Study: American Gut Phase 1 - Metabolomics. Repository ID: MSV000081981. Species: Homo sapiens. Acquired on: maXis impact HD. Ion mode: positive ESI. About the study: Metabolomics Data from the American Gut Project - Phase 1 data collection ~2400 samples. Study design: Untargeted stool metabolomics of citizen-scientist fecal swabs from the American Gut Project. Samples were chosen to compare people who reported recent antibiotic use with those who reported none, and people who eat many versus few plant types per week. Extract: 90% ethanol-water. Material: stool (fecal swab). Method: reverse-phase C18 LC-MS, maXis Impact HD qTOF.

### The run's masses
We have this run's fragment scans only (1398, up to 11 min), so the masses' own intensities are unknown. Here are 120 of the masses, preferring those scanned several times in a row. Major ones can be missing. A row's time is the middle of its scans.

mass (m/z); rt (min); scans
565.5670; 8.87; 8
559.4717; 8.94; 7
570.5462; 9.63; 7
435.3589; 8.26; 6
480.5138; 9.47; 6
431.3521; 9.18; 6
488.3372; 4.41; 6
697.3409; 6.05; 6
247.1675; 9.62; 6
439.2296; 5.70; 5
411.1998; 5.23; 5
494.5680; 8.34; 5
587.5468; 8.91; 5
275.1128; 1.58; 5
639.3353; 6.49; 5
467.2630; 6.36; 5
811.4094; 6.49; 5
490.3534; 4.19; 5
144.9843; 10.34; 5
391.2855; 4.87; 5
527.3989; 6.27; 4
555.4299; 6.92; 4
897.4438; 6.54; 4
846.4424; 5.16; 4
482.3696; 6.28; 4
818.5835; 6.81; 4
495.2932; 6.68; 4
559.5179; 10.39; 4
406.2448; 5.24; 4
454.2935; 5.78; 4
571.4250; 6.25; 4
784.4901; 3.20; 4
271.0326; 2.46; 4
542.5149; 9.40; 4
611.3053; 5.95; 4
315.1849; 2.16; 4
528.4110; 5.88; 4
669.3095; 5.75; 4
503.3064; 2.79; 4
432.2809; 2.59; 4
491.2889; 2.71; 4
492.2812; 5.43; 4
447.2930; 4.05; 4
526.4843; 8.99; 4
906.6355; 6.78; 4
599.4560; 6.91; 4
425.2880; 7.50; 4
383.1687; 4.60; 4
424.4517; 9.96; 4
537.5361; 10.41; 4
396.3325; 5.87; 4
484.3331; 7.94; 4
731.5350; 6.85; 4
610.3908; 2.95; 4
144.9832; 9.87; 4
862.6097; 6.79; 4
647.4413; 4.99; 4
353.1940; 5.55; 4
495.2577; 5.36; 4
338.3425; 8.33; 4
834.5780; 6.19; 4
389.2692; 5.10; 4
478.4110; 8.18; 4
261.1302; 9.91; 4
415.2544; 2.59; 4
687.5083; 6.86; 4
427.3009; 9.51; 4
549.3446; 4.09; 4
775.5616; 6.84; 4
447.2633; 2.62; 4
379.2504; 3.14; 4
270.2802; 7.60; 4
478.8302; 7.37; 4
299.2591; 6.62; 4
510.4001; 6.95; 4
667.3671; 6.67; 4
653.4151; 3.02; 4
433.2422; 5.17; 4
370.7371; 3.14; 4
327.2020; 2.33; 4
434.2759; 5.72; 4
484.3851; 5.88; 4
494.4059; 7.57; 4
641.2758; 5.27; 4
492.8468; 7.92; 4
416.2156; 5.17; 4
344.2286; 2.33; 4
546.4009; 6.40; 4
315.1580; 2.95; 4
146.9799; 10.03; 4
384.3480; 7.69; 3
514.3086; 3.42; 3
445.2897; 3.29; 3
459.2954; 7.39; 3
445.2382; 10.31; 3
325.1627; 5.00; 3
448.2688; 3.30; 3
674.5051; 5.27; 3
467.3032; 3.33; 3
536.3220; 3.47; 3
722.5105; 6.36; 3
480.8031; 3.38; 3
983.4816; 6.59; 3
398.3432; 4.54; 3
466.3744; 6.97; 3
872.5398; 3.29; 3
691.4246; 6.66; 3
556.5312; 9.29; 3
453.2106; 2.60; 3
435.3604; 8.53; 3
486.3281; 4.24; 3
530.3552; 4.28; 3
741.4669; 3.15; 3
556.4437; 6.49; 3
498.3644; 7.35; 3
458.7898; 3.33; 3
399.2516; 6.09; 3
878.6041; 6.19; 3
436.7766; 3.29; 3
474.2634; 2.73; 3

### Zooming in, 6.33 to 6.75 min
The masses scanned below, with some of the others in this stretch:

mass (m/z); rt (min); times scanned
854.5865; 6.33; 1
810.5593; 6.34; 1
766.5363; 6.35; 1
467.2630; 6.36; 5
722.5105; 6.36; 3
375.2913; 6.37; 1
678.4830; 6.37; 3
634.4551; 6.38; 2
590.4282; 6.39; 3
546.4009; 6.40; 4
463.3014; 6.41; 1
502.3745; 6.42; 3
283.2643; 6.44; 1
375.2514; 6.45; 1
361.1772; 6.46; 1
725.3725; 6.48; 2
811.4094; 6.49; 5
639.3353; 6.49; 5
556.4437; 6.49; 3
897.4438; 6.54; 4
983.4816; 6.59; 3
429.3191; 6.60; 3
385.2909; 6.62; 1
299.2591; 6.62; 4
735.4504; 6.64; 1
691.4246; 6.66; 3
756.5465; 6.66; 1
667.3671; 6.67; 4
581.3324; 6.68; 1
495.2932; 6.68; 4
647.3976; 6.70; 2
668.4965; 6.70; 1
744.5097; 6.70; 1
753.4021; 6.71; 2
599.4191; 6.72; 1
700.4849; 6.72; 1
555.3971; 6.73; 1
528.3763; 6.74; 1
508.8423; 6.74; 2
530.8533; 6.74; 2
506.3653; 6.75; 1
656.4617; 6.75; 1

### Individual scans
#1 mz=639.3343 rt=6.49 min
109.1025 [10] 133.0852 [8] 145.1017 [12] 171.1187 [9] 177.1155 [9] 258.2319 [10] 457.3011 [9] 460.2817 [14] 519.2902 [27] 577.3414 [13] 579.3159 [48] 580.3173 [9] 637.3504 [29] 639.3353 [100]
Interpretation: Tentative composition C31H52NaO12+.

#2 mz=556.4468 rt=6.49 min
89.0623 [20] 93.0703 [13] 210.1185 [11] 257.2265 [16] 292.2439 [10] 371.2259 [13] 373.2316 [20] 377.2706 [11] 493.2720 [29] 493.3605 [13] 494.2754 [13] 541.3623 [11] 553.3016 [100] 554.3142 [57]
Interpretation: Fragments with one fitting formula: 93.0703 C7H9+.

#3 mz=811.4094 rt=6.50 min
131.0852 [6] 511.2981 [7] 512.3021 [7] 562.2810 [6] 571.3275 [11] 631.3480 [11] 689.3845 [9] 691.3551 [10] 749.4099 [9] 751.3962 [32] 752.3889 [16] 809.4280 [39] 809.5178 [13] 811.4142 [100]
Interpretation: Precursor loses C6H12O6 to 631.3480. Fragments with one fitting formula: 131.0852 C10H11+.

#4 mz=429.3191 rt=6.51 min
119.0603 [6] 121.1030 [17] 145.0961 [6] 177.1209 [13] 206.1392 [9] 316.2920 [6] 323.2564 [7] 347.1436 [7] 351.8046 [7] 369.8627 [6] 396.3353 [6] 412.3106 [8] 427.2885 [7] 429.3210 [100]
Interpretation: Fragments with one fitting formula: 145.0961 C6H13N2O2+, 119.0603 C7H7N2+.

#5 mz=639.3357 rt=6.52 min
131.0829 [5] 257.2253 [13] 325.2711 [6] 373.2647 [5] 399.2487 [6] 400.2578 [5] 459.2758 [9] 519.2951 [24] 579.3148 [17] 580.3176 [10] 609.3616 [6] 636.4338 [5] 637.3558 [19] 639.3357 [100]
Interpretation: Tentative composition C31H52NaO12+. A better scan would help confirm this.

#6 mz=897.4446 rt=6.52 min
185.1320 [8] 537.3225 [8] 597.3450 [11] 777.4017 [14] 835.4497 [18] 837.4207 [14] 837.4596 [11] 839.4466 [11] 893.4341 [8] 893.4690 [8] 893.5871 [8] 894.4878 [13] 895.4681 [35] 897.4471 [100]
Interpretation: Tentative composition C43H70NaO18+. A better scan would help confirm this.

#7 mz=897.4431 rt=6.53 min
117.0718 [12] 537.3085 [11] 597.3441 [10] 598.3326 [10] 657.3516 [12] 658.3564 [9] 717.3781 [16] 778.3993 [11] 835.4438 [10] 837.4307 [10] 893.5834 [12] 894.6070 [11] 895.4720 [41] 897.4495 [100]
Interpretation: Tentative composition C43H70NaO18+. A better scan would help confirm this.

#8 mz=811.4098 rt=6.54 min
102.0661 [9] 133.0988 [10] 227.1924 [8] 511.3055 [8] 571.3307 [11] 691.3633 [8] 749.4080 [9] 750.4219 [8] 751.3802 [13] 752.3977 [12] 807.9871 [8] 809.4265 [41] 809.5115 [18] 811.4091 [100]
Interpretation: Tentative composition C41H63O16+. A better scan would help confirm this.

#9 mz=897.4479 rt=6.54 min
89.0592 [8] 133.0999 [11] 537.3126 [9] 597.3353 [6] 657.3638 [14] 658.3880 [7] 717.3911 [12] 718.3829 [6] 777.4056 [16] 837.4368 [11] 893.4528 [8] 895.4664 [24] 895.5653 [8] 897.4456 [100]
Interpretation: Tentative composition C43H70NaO18+. A better scan would help confirm this.

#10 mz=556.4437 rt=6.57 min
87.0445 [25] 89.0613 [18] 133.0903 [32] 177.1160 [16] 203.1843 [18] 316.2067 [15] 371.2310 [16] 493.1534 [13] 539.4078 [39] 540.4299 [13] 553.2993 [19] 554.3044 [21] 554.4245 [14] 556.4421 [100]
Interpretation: Tentative composition C28H62NO9+.

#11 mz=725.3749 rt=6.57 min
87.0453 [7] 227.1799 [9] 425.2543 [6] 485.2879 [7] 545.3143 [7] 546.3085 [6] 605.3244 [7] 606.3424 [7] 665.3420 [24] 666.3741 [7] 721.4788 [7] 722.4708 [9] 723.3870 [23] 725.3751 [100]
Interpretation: Tentative composition C35H58NaO14+. A better scan would help confirm this.

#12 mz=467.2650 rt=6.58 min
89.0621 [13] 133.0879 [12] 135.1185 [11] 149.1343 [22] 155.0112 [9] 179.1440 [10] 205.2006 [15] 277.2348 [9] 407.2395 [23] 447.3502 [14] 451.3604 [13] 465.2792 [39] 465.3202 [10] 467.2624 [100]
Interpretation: Tentative composition C25H39O8+. A better scan would help confirm this.

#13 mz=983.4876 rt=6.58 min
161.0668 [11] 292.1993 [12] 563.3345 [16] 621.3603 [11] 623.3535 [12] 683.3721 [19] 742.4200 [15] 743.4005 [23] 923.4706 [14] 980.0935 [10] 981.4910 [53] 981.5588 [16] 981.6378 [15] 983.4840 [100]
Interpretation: Tentative composition C47H76NaO20+. A better scan would help confirm this.

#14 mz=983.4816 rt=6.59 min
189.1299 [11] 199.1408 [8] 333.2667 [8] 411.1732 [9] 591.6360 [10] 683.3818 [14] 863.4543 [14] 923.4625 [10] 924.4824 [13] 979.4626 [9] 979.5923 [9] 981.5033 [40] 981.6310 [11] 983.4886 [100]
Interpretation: Precursor loses C2H4O2 to 923.4625.

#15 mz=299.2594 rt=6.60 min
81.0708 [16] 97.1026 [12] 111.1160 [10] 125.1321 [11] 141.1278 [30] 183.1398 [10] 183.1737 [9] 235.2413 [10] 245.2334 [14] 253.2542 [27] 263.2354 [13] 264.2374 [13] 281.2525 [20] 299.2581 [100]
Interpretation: Tentative composition C18H35O3+.

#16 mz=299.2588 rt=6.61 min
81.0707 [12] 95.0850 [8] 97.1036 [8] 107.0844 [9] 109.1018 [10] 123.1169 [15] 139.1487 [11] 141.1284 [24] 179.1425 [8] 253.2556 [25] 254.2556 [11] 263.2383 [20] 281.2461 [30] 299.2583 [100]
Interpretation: Ion formula C18H35O3+; adduct and structure open. A better scan would help confirm this.

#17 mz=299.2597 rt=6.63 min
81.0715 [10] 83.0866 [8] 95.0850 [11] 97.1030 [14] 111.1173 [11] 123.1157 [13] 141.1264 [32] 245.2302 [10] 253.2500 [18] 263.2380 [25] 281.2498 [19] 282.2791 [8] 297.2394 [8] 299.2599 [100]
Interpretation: Precursor loses H2O to 281.2498, 2 H2O to 263.2380. Fragments with one fitting formula: 111.1173 C8H15+, 95.0850 C7H11+.

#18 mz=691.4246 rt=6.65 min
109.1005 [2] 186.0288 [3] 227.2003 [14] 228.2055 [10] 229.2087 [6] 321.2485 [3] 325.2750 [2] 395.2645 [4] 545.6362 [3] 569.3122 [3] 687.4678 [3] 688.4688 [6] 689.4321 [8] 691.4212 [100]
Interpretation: Tentative composition C33H64NaO13+. This ion alone may not settle the call.

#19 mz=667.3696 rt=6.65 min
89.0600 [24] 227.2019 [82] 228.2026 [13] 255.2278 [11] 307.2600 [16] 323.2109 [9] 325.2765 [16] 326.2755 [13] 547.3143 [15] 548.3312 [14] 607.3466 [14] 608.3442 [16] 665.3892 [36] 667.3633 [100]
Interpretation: Precursor loses C2H4O2 to 607.3466. Fragments with one fitting formula: 89.0600 C4H9O2+. Possible markers: 89.0600 (polyethylene glycol unit).

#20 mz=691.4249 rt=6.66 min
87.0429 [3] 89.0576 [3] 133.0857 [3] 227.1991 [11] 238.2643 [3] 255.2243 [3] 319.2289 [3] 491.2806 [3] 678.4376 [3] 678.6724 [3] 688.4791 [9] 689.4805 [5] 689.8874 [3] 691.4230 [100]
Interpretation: Tentative composition C33H64NaO13+. This ion alone may not settle the call.

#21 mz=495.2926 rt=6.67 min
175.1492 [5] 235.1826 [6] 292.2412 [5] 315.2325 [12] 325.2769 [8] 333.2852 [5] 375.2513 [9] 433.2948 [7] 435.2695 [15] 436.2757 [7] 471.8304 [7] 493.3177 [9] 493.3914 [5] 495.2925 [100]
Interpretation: Tentative composition C25H44NaO8+. A better scan would help confirm this.

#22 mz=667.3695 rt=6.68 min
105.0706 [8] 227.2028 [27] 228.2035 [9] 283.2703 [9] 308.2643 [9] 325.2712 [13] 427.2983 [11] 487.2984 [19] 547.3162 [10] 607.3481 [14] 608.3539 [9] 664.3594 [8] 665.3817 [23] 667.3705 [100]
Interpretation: Precursor loses C2H4O2 to 607.3481. Fragments with one fitting formula: 105.0706 C8H9+.

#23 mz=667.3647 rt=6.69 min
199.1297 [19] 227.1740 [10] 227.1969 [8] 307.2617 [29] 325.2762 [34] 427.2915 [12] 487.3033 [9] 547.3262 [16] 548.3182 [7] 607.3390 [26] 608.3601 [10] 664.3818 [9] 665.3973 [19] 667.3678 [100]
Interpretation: Precursor loses C6H12O6 to 487.3033.

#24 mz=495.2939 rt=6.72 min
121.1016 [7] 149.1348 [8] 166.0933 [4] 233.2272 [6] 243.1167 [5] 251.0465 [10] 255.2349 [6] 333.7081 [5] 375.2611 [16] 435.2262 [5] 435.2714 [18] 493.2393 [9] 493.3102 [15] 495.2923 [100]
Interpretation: Tentative composition C25H44NaO8+. A better scan would help confirm this.

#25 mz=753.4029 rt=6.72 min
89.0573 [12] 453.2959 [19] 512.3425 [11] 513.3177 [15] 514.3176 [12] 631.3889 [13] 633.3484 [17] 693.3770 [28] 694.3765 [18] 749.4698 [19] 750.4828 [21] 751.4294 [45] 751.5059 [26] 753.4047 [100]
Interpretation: Not annotated.

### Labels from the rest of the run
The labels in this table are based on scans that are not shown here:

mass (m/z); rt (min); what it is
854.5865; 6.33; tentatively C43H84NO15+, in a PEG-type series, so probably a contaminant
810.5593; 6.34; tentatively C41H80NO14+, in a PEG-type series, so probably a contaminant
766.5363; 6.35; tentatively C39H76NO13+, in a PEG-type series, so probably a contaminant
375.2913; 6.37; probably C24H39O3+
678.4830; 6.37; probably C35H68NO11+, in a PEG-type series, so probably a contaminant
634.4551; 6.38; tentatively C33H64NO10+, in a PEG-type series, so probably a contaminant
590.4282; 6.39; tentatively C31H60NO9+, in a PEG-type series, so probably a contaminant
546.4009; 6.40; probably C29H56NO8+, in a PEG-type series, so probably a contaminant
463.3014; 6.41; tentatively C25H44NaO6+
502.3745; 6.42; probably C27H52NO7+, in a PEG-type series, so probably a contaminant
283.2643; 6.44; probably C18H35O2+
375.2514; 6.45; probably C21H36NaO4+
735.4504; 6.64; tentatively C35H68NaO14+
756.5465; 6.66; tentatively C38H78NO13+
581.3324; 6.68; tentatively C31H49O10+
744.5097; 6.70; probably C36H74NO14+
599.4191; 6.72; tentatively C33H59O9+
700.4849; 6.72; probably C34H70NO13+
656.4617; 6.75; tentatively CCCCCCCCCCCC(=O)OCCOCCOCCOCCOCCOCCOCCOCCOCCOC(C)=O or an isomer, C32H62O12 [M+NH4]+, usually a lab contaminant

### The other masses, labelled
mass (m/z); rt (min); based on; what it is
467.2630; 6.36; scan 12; tentatively C25H39O8+
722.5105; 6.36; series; likely an ethoxylated polymer, in a series with steps of C2H4O
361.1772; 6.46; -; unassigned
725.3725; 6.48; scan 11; tentatively C35H58NaO14+
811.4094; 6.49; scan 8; tentatively C41H63O16+
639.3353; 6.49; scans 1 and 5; tentatively C31H52NaO12+
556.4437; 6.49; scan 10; tentatively C28H62NO9+
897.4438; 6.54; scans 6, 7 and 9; tentatively C43H70NaO18+
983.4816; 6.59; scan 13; tentatively C47H76NaO20+
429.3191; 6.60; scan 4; unassigned
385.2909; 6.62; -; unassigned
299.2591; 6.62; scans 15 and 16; tentatively C18H35O3+
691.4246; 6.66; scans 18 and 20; tentatively C33H64NaO13+
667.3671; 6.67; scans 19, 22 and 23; unassigned
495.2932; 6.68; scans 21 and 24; tentatively C25H44NaO8+
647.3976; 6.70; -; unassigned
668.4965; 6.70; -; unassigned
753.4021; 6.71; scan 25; unassigned
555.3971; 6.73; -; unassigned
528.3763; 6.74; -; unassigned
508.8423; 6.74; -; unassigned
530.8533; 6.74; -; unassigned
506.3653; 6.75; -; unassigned